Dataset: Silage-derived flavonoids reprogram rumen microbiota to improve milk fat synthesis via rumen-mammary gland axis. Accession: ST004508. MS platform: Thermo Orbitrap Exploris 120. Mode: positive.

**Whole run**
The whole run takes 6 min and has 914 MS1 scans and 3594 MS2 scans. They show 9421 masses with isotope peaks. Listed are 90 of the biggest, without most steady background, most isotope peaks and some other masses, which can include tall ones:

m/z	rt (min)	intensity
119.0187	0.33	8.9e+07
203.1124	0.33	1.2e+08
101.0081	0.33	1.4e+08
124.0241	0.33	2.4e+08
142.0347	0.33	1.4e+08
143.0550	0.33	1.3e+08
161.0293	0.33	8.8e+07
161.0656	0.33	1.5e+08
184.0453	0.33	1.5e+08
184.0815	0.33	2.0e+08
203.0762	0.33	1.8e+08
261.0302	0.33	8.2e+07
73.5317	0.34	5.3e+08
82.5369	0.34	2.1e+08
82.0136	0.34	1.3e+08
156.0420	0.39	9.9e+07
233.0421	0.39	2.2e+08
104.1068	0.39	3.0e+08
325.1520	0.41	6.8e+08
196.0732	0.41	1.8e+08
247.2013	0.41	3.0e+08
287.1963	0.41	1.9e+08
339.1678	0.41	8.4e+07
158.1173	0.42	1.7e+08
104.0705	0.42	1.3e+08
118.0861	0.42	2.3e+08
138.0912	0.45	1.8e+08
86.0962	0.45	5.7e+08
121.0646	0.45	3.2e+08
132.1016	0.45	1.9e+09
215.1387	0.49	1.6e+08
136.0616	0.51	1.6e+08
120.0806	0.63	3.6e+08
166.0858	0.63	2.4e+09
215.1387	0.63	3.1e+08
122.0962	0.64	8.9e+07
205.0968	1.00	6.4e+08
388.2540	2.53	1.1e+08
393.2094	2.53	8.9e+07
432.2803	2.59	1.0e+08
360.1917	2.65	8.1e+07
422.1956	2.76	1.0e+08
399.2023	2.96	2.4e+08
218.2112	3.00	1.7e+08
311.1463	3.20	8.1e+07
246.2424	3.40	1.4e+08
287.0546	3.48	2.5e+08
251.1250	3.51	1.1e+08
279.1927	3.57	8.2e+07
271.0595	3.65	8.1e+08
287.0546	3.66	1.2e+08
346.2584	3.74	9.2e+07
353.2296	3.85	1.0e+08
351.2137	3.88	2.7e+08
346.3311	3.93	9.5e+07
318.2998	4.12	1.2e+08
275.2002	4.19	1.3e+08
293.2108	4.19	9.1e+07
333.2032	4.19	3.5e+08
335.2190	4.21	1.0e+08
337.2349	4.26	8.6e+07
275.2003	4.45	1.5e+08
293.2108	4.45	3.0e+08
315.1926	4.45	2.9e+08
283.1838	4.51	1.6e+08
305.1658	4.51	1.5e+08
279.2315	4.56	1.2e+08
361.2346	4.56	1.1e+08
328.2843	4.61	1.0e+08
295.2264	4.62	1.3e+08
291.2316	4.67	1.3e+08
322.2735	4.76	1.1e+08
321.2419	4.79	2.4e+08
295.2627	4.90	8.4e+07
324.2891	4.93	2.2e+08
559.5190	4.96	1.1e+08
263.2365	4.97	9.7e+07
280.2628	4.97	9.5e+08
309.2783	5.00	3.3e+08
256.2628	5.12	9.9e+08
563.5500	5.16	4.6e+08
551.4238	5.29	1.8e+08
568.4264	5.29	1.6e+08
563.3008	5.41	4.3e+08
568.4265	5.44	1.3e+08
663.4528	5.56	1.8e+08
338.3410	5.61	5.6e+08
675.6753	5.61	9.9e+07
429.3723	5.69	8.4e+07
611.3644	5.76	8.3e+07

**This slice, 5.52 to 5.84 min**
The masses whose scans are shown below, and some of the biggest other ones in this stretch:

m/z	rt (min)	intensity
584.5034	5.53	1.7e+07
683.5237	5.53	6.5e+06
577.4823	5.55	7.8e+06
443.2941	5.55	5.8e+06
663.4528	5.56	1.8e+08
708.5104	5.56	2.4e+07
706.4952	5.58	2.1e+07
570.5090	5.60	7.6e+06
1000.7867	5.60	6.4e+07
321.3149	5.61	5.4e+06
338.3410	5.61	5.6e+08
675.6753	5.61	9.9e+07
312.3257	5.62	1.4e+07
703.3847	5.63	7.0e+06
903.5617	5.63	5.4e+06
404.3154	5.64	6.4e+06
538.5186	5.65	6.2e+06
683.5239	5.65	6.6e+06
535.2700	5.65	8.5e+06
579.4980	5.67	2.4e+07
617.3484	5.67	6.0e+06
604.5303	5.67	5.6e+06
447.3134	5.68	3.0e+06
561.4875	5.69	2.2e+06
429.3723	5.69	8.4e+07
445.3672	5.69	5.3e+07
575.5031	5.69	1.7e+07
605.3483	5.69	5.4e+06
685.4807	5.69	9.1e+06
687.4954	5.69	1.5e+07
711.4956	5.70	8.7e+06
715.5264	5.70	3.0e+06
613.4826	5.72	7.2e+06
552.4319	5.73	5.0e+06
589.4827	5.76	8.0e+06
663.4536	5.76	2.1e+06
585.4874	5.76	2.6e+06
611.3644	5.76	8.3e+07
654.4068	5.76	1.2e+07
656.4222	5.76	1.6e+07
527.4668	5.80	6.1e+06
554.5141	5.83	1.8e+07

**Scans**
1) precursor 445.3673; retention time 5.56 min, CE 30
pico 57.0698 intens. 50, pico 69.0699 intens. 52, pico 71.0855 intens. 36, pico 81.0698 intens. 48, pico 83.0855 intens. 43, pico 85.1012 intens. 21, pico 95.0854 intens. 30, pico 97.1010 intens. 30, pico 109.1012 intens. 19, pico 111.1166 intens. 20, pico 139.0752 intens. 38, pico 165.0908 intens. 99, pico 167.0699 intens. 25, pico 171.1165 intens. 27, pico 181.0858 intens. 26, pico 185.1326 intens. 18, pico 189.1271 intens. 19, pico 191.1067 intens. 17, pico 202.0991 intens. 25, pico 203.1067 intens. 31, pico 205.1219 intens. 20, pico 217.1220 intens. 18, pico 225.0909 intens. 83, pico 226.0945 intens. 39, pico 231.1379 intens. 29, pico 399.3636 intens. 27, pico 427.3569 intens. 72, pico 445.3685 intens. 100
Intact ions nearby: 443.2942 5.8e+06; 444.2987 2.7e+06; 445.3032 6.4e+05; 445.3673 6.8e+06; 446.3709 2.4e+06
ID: The ion is C29H49O3+. Estimated probability 0.97. Likely class: Prenol lipids.
Annotated peaks:
  445.3685 = C29H49O3+ (precursor)
  427.3569 = C29H47O2+
  231.1379 = C15H19O2+
  217.1220 = C14H17O2+
  205.1219 = C13H17O2+
  203.1067 = C13H15O2+
  202.0991 = C13H14O2+•
  191.1067 = C12H15O2+
  189.1271 = C13H17O+
  185.1326 = C14H17+
  181.0858 = C10H13O3+
  171.1165 = C13H15+
  167.0699 = C9H11O3+
  165.0908 = C10H13O2+
  139.0752 = C8H11O2+
  111.1166 = C8H15+
  109.1012 = C8H13+
  97.1010 = C7H13+
  95.0854 = C7H11+
  85.1012 = C6H13+
  83.0855 = C6H11+
  81.0698 = C6H9+
  71.0855 = C5H11+
  69.0699 = C5H9+
  57.0698 = C4H9+

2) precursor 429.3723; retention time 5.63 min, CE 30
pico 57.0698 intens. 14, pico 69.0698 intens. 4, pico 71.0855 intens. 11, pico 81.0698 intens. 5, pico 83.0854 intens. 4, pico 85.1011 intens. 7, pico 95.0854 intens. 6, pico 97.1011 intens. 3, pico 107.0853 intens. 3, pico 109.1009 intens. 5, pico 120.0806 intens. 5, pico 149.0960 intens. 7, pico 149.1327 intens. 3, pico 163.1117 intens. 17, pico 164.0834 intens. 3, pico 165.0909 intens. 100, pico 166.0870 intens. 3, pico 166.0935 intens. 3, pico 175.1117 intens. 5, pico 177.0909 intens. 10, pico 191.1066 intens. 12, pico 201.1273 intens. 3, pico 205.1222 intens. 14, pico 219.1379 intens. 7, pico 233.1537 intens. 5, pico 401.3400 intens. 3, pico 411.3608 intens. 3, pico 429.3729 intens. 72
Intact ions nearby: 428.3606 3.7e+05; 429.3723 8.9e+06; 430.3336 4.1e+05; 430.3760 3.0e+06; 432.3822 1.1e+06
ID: The ion is C29H49O2+. Estimated probability 0.99.
Annotated peaks:
  429.3729 = C29H49O2+ (precursor)
  233.1537 = C15H21O2+
  219.1379 = C14H19O2+
  205.1222 = C13H17O2+
  191.1066 = C12H15O2+
  177.0909 = C11H13O2+
  175.1117 = C12H15O+
  165.0909 = C10H13O2+
  163.1117 = C11H15O+
  149.0960 = C10H13O+
  109.1009 = C8H13+
  95.0854 = C7H11+
  85.1011 = C6H13+
  81.0698 = C6H9+
  71.0855 = C5H11+
  69.0698 = C5H9+
  57.0698 = C4H9+
Structure candidates, most likely first:
  Cc1c(C)c2c(c(C)c1O)C=CC(C)(CCCC(C)CCCC(C)CCCC(C)C)O2 as [M+H]+ (0.12)
  Tocopherylquinone, CC1=C(C)C(=O)C(CCC(C)(O)CCCC(C)CCCC(C)CCCC(C)C)=C(C)C1=O as [M+H-H2O]+ (0.09)
  Cc1c(C)c2c(c(C)c1O)CCC(C)(CCCC(C)CCCC(C)CCCC(C)(C)O)O2 as [M+H-H2O]+ (0.04)
  13-hydroxy-alpha-tocopherol, Cc1c(C)c2c(c(C)c1O)CCC(C)(CCCC(C)CCCC(C)CCCC(C)CO)O2 as [M+H-H2O]+ (0.03)
  other (0.72)

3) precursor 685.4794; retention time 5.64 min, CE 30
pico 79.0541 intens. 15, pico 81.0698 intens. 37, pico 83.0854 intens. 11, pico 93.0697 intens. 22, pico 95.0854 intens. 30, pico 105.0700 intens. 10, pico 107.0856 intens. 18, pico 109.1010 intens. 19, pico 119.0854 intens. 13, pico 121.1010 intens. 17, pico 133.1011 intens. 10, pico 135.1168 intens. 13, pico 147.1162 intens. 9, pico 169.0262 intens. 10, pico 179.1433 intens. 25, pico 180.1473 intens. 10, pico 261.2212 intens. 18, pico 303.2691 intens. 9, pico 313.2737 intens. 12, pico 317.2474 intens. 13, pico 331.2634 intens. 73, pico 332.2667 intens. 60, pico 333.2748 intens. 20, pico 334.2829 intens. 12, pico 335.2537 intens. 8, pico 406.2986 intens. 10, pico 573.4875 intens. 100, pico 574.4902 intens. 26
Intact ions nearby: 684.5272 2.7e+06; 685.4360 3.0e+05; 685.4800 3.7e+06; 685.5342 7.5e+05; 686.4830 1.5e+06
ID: Ion C38H70O8P+, likely [M+H]+ of C38H69O8P; structure open. Estimated probability 0.86.
Annotated peaks:
  573.4875 = C37H65O4+
  331.2634 = C22H35O2+
  317.2474 = C21H33O2+
  313.2737 = C19H37O3+
  303.2691 = C21H35O+
  261.2212 = C18H29O+
  179.1433 = C12H19O+
  169.0262 = C4H10O5P+
  147.1162 = C11H15+
  135.1168 = C10H15+
  133.1011 = C10H13+
  121.1010 = C9H13+
  119.0854 = C9H11+
  109.1010 = C8H13+
  107.0856 = C8H11+
  105.0700 = C8H9+
  95.0854 = C7H11+
  93.0697 = C7H9+
  83.0854 = C6H11+
  81.0698 = C6H9+
  79.0541 = C6H7+

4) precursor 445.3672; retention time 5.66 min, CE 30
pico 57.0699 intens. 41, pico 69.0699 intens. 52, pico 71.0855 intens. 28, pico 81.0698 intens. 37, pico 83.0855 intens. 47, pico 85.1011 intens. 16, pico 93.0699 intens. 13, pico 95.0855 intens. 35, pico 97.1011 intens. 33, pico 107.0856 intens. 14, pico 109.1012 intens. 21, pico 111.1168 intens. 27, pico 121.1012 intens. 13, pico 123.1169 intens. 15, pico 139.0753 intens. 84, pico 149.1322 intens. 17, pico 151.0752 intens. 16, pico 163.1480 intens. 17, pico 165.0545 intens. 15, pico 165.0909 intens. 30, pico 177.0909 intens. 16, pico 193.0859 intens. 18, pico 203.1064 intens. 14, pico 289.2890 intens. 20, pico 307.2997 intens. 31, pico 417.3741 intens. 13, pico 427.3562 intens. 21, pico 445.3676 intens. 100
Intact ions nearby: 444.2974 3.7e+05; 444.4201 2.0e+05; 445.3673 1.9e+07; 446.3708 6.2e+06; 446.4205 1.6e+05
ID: The ion is C29H49O3+. Estimated probability 0.98.
Annotated peaks:
  445.3676 = C29H49O3+ (precursor)
  427.3562 = C29H47O2+
  307.2997 = C21H39O+
  289.2890 = C21H37+
  203.1064 = C13H15O2+
  193.0859 = C11H13O3+
  177.0909 = C11H13O2+
  165.0909 = C10H13O2+
  165.0545 = C9H9O3+
  163.1480 = C12H19+
  151.0752 = C9H11O2+
  149.1322 = C11H17+
  139.0753 = C8H11O2+
  123.1169 = C9H15+
  121.1012 = C9H13+
  111.1168 = C8H15+
  109.1012 = C8H13+
  107.0856 = C8H11+
  97.1011 = C7H13+
  95.0855 = C7H11+
  93.0699 = C7H9+
  85.1011 = C6H13+
  83.0855 = C6H11+
  81.0698 = C6H9+
  71.0855 = C5H11+
  69.0699 = C5H9+
  57.0699 = C4H9+

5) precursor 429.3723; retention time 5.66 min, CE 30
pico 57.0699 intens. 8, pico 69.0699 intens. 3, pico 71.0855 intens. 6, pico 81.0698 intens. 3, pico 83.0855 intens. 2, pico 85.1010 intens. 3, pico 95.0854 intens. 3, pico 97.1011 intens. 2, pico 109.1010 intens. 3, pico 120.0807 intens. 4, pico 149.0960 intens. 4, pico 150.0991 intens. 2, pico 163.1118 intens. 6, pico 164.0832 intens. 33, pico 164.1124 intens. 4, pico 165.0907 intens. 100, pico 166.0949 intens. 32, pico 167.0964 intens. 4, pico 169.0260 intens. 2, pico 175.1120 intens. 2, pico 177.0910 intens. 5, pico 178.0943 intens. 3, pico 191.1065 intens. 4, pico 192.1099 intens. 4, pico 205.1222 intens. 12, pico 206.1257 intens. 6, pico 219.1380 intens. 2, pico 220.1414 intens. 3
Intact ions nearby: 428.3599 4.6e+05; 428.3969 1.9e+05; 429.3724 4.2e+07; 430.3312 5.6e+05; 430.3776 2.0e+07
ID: Ion C29H49O2+, likely [M+H]+ of C29H48O2; structure open. Estimated probability 0.76.
Annotated peaks:
  205.1222 = C13H17O2+
  191.1065 = C12H15O2+
  177.0910 = C11H13O2+
  165.0907 = C10H13O2+
  164.0832 = C10H12O2+•
  163.1118 = C11H15O+
  71.0855 = C5H11+
  57.0699 = C4H9+
Structure candidates for C29H48O2 [M+H]+, most likely first:
  Cc1c(C)c2c(c(C)c1O)C=CC(C)(CCCC(C)CCCC(C)CCCC(C)C)O2 (0.13)
  C=C(C)C(CCC(C)CCCC(C)C)CCC1(C)CCc2c(C)c(O)c(C)c(C)c2O1 (0.03)
  other (0.84)

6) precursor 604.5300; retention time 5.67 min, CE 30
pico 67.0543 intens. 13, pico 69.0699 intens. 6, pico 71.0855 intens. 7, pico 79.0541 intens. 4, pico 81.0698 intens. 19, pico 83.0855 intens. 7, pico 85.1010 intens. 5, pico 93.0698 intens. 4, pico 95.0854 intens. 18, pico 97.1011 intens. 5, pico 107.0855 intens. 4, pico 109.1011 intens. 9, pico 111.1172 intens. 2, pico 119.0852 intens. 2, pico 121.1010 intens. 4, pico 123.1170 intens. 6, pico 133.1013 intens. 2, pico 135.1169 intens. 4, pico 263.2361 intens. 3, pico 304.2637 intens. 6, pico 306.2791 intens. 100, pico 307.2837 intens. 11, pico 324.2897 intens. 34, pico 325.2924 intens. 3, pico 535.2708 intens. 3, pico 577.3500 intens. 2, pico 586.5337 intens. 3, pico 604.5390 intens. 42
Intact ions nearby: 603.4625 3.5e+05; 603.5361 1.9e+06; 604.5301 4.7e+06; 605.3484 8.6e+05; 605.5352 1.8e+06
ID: Formula candidates: C38H70NO4+ 0.85. Under C38H70NO4+: assigned product ions: 324.2897 C20H38NO2+, 306.2791 C20H36NO+, 304.2637 C20H34NO+, 123.1170 C9H15+, 121.1010 C9H13+, 109.1011 C8H13+, 97.1011 C7H13+, 95.0854 C7H11+, 93.0698 C7H9+, 85.1010 C6H13+, 83.0855 C6H11+, 81.0698 C6H9+, 71.0855 C5H11+, 69.0699 C5H9+, 67.0543 C5H7+.

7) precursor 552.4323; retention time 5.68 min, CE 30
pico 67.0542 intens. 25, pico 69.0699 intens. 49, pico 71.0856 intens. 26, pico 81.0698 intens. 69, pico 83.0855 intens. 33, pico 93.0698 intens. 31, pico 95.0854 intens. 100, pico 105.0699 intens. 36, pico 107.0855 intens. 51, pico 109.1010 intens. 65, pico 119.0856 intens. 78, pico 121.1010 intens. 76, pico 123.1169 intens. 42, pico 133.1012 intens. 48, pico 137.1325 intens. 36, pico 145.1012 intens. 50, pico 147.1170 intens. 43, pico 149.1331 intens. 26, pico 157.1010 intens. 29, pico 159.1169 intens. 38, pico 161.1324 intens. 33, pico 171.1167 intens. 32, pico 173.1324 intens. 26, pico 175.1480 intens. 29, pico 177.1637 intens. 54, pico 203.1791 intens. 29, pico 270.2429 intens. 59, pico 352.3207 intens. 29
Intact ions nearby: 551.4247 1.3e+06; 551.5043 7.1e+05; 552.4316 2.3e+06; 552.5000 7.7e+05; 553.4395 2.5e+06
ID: By mass alone: 173.1324 C13H17+, 171.1167 C13H15+, 161.1324 C12H17+, 159.1169 C12H15+, 157.1010 C12H13+, 147.1170 C11H15+, 145.1012 C11H13+, 137.1325 C10H17+, 133.1012 C10H13+, 123.1169 C9H15+, 121.1010 C9H13+, 119.0856 C9H11+, 109.1010 C8H13+, 107.0855 C8H11+, 105.0699 C8H9+, 95.0854 C7H11+, 93.0698 C7H9+, 83.0855 C6H11+, 81.0698 C6H9+, 71.0856 C5H11+, 69.0699 C5H9+, 67.0542 C5H7+.

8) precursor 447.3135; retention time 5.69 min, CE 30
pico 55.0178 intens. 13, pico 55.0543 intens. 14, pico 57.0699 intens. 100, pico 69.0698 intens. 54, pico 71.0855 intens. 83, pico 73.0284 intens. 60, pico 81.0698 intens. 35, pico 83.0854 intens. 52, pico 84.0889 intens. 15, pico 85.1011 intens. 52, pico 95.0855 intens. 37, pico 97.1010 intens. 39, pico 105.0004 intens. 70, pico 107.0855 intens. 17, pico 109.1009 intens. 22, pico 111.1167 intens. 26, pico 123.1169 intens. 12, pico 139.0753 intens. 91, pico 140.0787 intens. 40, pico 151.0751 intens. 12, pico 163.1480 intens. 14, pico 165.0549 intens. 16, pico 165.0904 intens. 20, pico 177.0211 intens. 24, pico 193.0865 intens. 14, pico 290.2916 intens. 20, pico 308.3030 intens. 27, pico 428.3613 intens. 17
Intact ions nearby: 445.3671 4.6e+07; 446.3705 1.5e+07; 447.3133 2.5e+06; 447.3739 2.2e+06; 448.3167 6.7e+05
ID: Formula candidates: C24H47O5S+ 0.57. If right, neutral C24H46O5S, [M+H]+. Under C24H47O5S+: fragments: 193.0865 C11H13O3+, 177.0211 C6H9O4S+, 165.0904 C10H13O2+, 165.0549 C9H9O3+, 163.1480 C12H19+, 151.0751 C9H11O2+, 139.0753 C8H11O2+, 123.1169 C9H15+, 111.1167 C8H15+, 109.1009 C8H13+, 107.0855 C8H11+, 105.0004 C3H5O2S+, 97.1010 C7H13+, 95.0855 C7H11+, 85.1011 C6H13+, 83.0854 C6H11+, 81.0698 C6H9+, 73.0284 C3H5O2+, 71.0855 C5H11+, 69.0698 C5H9+, 57.0699 C4H9+, 55.0543 C4H7+, 55.0178 C3H3O+.

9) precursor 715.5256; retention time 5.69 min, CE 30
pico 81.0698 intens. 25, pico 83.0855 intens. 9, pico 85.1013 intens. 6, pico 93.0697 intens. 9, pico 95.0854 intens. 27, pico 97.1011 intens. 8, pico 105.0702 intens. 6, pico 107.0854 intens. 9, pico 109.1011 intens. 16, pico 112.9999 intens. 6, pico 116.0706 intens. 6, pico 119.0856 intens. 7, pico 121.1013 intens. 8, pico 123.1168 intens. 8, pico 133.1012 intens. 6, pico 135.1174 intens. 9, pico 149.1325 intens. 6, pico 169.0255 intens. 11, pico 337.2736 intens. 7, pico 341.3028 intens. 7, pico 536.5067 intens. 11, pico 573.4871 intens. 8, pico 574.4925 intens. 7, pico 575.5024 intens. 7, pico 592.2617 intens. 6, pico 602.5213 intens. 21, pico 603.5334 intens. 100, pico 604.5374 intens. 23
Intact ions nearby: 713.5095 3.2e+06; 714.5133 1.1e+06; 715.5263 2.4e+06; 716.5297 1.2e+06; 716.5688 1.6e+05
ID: Ion C40H76O8P+, likely [M+H]+ of C40H75O8P; structure open. Estimated probability 0.82. Likely class: Glycerophospholipids.
Annotated peaks:
  603.5334 = C39H71O4+
  575.5024 = C37H67O4+
  573.4871 = C37H65O4+
  337.2736 = C21H37O3+
  169.0255 = C4H10O5P+
  149.1325 = C11H17+
  135.1174 = C10H15+
  133.1012 = C10H13+
  123.1168 = C9H15+
  121.1013 = C9H13+
  119.0856 = C9H11+
  112.9999 = CH6O4P+
  109.1011 = C8H13+
  107.0854 = C8H11+
  105.0702 = C8H9+
  97.1011 = C7H13+
  95.0854 = C7H11+
  93.0697 = C7H9+
  85.1013 = C6H13+
  83.0855 = C6H11+
  81.0698 = C6H9+

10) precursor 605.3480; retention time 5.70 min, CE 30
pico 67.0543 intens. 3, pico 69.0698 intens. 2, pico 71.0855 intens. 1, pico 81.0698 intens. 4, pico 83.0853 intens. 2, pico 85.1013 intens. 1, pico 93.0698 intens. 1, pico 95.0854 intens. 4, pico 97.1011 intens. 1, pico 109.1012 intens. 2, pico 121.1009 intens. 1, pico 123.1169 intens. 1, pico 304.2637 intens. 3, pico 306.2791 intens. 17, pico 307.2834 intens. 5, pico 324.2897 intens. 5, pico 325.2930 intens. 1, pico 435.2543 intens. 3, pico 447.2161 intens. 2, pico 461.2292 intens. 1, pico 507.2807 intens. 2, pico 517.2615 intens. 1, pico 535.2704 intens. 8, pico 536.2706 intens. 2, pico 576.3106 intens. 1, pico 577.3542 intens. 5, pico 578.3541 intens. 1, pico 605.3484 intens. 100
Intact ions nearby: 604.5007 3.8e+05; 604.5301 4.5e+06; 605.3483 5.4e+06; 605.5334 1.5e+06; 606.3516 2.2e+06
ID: Mass differences fit CO to 577.3542. By mass alone: 123.1169 C9H15+, 121.1009 C9H13+, 109.1012 C8H13+, 97.1011 C7H13+, 95.0854 C7H11+, 93.0698 C7H9+, 85.1013 C6H13+, 83.0853 C6H11+, 81.0698 C6H9+, 71.0855 C5H11+, 69.0698 C5H9+, 67.0543 C5H7+.

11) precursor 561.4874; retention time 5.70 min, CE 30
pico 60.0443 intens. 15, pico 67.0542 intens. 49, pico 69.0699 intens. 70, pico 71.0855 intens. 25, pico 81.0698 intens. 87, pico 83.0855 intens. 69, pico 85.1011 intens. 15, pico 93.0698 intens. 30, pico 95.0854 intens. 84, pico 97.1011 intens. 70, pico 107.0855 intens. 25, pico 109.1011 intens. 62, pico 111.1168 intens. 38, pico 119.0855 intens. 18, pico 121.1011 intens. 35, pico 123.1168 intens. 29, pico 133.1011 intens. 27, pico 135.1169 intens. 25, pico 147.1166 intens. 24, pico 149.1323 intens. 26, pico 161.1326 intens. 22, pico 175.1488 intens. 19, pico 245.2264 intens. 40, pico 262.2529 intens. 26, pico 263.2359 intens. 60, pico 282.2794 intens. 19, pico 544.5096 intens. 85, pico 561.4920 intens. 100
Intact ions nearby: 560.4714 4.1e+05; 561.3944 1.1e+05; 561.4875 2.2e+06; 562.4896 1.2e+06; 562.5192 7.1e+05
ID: By mass alone: 161.1326 C12H17+, 149.1323 C11H17+, 147.1166 C11H15+, 135.1169 C10H15+, 133.1011 C10H13+, 123.1168 C9H15+, 121.1011 C9H13+, 119.0855 C9H11+, 111.1168 C8H15+, 109.1011 C8H13+, 107.0855 C8H11+, 97.1011 C7H13+, 95.0854 C7H11+, 93.0698 C7H9+, 85.1011 C6H13+, 83.0855 C6H11+, 81.0698 C6H9+, 71.0855 C5H11+, 69.0699 C5H9+, 67.0542 C5H7+, 60.0443 C2H6NO+.

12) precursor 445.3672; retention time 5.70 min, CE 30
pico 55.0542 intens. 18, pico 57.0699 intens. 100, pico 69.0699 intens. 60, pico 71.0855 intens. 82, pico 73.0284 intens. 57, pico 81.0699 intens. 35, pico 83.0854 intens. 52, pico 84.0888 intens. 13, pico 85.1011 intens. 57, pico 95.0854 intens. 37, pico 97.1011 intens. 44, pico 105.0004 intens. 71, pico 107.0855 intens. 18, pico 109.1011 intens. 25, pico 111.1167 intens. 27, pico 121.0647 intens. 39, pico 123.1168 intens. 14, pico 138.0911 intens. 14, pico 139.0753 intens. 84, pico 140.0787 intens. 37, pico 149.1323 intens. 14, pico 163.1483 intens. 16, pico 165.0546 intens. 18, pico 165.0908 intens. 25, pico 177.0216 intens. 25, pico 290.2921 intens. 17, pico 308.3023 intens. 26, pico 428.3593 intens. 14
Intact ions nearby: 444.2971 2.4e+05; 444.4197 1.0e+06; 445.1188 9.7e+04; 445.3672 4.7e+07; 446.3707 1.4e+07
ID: The ion is C29H49O3+. Estimated probability 0.98.
Annotated peaks:
  165.0908 = C10H13O2+
  165.0546 = C9H9O3+
  163.1483 = C12H19+
  149.1323 = C11H17+
  139.0753 = C8H11O2+
  123.1168 = C9H15+
  121.0647 = C8H9O+
  111.1167 = C8H15+
  109.1011 = C8H13+
  107.0855 = C8H11+
  97.1011 = C7H13+
  95.0854 = C7H11+
  85.1011 = C6H13+
  83.0854 = C6H11+
  81.0699 = C6H9+
  73.0284 = C3H5O2+
  71.0855 = C5H11+
  69.0699 = C5H9+
  57.0699 = C4H9+
  55.0542 = C4H7+
Structure candidates for C29H48O3 [M+H]+, most likely first:
  CC(=CC(=O)c1c(C)c(O)c(C)c(C)c1O)CCCC(C)CCCC(C)CCCC(C)C (0.06)
  CC(=CCC1=C(C)C(=O)C2(C)OC2(C)C1=O)CCCC(C)CCCC(C)CCCC(C)C (0.03)
  Cc1c(C)c2c(c(C=O)c1O)CCC(C)(CCCC(C)CCCC(C)CCCC(C)C)O2 (0.03)
  Cc1cc2c(c(C)c1O)C(=O)CC(C)(CCCC(C)CCCC(C)CCCCC(C)C)O2 (in silico) (0.03)
  other (0.85)

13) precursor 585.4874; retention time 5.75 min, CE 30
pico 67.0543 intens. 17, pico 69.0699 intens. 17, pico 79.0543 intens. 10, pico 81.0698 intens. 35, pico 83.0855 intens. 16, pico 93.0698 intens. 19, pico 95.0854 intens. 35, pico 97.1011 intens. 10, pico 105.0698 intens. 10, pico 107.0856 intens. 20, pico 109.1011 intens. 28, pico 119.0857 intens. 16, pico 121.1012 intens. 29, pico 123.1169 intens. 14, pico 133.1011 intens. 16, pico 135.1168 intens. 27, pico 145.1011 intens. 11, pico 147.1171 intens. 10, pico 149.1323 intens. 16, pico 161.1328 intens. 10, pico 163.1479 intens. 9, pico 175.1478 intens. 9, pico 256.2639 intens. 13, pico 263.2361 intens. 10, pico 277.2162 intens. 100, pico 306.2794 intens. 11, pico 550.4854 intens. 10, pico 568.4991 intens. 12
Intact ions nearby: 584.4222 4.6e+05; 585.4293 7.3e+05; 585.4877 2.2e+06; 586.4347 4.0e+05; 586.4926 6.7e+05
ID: Tentative composition C38H65O4+. Estimated probability 0.53.
Annotated peaks:
  277.2162 = C18H29O2+
  263.2361 = C18H31O+
  175.1478 = C13H19+
  163.1479 = C12H19+
  161.1328 = C12H17+
  149.1323 = C11H17+
  147.1171 = C11H15+
  145.1011 = C11H13+
  135.1168 = C10H15+
  133.1011 = C10H13+
  123.1169 = C9H15+
  121.1012 = C9H13+
  119.0857 = C9H11+
  109.1011 = C8H13+
  107.0856 = C8H11+
  105.0698 = C8H9+
  97.1011 = C7H13+
  95.0854 = C7H11+
  93.0698 = C7H9+
  83.0855 = C6H11+
  81.0698 = C6H9+
  79.0543 = C6H7+
  69.0699 = C5H9+
  67.0543 = C5H7+

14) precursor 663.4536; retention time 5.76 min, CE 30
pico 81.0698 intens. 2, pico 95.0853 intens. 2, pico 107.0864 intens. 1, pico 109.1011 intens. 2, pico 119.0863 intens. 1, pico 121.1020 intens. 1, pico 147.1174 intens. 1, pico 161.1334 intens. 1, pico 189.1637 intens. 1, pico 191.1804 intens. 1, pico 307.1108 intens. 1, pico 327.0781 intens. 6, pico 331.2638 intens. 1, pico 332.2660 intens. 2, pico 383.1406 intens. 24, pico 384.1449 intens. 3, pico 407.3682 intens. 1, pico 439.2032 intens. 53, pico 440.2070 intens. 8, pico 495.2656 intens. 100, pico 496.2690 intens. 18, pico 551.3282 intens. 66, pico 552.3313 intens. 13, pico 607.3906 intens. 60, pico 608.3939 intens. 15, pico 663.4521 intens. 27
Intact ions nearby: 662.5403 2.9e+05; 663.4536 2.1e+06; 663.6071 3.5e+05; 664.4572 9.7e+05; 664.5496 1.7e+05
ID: Tris(2,4-di-tert-butylphenyl)phosphate, C42H63O4P, [M+H]+, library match (level 2). SMILES CC(C)(C)c1ccc(OP(=O)(Oc2ccc(C(C)(C)C)cc2C(C)(C)C)Oc2ccc(C(C)(C)C)cc2C(C)(C)C)c(C(C)(C)C)c1 No standard was run, so an isomer is possible.
Annotated peaks:
  663.4521 = C42H64O4P+ (precursor)
  607.3906 = C38H56O4P+
  551.3282 = C34H48O4P+
  495.2656 = C30H40O4P+
  439.2032 = C26H32O4P+
  383.1406 = C22H24O4P+
  327.0781 = C18H16O4P+

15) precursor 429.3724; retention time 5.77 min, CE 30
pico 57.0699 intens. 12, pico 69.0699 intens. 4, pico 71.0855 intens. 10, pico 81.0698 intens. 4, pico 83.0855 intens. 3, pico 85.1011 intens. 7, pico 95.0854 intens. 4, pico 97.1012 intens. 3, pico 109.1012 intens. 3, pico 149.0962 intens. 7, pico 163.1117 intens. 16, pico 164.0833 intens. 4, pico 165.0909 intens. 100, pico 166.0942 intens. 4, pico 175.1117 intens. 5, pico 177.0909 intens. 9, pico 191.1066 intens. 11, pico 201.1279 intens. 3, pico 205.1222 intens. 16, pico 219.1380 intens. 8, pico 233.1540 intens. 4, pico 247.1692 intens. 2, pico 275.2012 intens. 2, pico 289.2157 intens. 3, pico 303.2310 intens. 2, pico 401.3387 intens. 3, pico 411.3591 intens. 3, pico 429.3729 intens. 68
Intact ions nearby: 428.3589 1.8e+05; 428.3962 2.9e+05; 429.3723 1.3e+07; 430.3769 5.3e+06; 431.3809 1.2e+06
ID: The ion is C29H49O2+. Estimated probability 0.99.
Annotated peaks:
  429.3729 = C29H49O2+ (precursor)
  233.1540 = C15H21O2+
  219.1380 = C14H19O2+
  205.1222 = C13H17O2+
  191.1066 = C12H15O2+
  177.0909 = C11H13O2+
  175.1117 = C12H15O+
  165.0909 = C10H13O2+
  163.1117 = C11H15O+
  149.0962 = C10H13O+
  95.0854 = C7H11+
  85.1011 = C6H13+
  71.0855 = C5H11+
  69.0699 = C5H9+
  57.0699 = C4H9+

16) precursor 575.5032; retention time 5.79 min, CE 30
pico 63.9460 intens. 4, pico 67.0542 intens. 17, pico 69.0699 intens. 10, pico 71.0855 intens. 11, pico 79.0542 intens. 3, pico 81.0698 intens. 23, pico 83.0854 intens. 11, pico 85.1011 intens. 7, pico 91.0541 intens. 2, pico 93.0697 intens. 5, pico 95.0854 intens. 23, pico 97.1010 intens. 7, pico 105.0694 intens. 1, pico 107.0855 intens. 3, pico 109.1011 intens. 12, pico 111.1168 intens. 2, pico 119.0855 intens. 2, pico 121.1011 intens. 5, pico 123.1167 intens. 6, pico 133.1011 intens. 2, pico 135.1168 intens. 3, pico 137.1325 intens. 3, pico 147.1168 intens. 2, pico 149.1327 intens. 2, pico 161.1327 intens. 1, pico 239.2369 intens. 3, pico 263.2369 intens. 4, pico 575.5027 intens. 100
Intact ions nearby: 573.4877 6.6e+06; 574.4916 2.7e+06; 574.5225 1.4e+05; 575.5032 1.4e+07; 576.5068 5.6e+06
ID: The ion is C37H67O4+. Estimated probability 1.00. Likely class: Glycerolipids.
Annotated peaks:
  575.5027 = C37H67O4+ (precursor)
  263.2369 = C18H31O+
  239.2369 = C16H31O+
  161.1327 = C12H17+
  149.1327 = C11H17+
  147.1168 = C11H15+
  137.1325 = C10H17+
  135.1168 = C10H15+
  133.1011 = C10H13+
  123.1167 = C9H15+
  121.1011 = C9H13+
  119.0855 = C9H11+
  111.1168 = C8H15+
  109.1011 = C8H13+
  107.0855 = C8H11+
  105.0694 = C8H9+
  97.1010 = C7H13+
  95.0854 = C7H11+
  93.0697 = C7H9+
  91.0541 = C7H7+
  85.1011 = C6H13+
  83.0854 = C6H11+
  81.0698 = C6H9+
  79.0542 = C6H7+
  71.0855 = C5H11+
  69.0699 = C5H9+
  67.0542 = C5H7+

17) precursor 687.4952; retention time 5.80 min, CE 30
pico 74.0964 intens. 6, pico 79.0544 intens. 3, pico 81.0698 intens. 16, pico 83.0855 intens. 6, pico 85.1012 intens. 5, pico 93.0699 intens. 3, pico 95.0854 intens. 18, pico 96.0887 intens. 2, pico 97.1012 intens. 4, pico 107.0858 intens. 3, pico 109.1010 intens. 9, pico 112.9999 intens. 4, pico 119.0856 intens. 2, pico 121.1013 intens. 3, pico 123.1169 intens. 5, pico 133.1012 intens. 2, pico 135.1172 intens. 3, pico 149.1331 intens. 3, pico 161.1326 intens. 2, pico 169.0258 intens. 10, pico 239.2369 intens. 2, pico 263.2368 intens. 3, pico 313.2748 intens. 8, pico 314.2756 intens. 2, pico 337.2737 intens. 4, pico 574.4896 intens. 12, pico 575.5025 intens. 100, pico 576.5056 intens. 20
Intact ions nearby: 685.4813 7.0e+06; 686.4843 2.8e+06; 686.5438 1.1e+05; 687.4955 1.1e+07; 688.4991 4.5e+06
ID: Ion C38H72O8P+, likely [M+H]+ of C38H71O8P; structure open. Estimated probability 0.97.
Annotated peaks:
  575.5025 = C37H67O4+
  337.2737 = C21H37O3+
  169.0258 = C4H10O5P+
  123.1169 = C9H15+
  109.1010 = C8H13+
  97.1012 = C7H13+
  95.0854 = C7H11+
  85.1012 = C6H13+
  83.0855 = C6H11+
  81.0698 = C6H9+

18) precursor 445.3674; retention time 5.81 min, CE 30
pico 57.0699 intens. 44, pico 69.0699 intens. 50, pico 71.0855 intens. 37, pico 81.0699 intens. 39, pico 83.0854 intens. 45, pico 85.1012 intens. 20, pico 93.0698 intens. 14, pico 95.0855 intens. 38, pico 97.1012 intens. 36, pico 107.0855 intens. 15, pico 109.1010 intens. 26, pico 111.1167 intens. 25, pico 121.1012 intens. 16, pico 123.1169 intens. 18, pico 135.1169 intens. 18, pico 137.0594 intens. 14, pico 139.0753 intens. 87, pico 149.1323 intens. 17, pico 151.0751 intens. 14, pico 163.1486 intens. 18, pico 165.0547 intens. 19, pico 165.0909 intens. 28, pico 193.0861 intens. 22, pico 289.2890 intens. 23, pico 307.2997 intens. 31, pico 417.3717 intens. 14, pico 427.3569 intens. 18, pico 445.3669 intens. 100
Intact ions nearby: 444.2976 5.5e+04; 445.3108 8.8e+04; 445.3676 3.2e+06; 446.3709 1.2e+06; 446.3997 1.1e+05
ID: The ion is C29H49O3+. Estimated probability 0.98.
Annotated peaks:
  445.3669 = C29H49O3+ (precursor)
  427.3569 = C29H47O2+
  417.3717 = C28H49O2+
  307.2997 = C21H39O+
  289.2890 = C21H37+
  193.0861 = C11H13O3+
  165.0909 = C10H13O2+
  165.0547 = C9H9O3+
  163.1486 = C12H19+
  151.0751 = C9H11O2+
  149.1323 = C11H17+
  139.0753 = C8H11O2+
  137.0594 = C8H9O2+
  135.1169 = C10H15+
  123.1169 = C9H15+
  121.1012 = C9H13+
  111.1167 = C8H15+
  109.1010 = C8H13+
  107.0855 = C8H11+
  97.1012 = C7H13+
  95.0855 = C7H11+
  93.0698 = C7H9+
  85.1012 = C6H13+
  83.0854 = C6H11+
  81.0699 = C6H9+
  71.0855 = C5H11+
  69.0699 = C5H9+
  57.0699 = C4H9+

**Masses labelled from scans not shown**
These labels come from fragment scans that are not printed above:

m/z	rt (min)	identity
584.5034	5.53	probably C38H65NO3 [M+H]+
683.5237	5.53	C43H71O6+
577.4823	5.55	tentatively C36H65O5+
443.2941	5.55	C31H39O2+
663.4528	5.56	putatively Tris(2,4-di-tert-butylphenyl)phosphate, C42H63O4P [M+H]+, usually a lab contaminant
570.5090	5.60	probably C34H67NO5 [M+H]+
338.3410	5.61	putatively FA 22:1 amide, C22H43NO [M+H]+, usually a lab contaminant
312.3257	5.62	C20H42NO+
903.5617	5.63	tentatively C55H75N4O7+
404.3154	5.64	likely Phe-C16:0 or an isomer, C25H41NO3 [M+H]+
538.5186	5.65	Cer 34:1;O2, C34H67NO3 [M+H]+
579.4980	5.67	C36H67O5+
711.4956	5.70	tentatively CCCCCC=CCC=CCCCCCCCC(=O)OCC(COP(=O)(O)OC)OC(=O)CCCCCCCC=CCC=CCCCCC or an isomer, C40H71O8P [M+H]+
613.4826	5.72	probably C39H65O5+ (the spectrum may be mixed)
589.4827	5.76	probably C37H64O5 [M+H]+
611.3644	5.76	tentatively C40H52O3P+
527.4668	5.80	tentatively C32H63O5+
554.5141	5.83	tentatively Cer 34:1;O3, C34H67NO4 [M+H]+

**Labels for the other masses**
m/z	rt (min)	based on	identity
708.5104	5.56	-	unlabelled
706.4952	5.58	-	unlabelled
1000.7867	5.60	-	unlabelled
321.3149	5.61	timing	probably [M+H-NH3]+ of the molecule that gives 338.3410 (putatively FA 22:1 amide), usually a lab contaminant
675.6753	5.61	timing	probably [2M+H]+ of the molecule that gives 338.3410 (putatively FA 22:1 amide), usually a lab contaminant
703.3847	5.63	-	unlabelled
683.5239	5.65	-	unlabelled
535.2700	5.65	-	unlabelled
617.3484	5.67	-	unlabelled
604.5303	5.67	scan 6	unlabelled
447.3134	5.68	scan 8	unlabelled
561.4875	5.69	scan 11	unlabelled
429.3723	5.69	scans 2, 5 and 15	probably C29H48O2 [M+H]+
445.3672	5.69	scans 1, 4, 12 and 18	C29H49O3+
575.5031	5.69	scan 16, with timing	C37H67O4+, probably an in-source fragment of the molecule that gives 687.4954 (C38H71O8P)
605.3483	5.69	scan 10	unlabelled
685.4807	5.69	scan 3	probably C38H69O8P [M+H]+
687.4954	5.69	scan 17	probably C38H71O8P [M+H]+
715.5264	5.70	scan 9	probably C40H75O8P [M+H]+
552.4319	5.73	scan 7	unlabelled
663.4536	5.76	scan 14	putatively Tris(2,4-di-tert-butylphenyl)phosphate, C42H63O4P [M+H]+, usually a lab contaminant
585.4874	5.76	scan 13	tentatively C38H65O4+
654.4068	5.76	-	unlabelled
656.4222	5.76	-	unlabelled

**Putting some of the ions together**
- At 5.61 min, 3 masses probably come from one molecule, putatively FA 22:1 amide (C22H43NO), usually a lab contaminant: 338.3410 [M+H]+, 675.6753 [2M+H]+ and 321.3149 [M+H-NH3]+.
- At 5.69 min, 2 masses probably come from one molecule, C38H71O8P: 687.4954 [M+H]+ and 575.5031 fragment.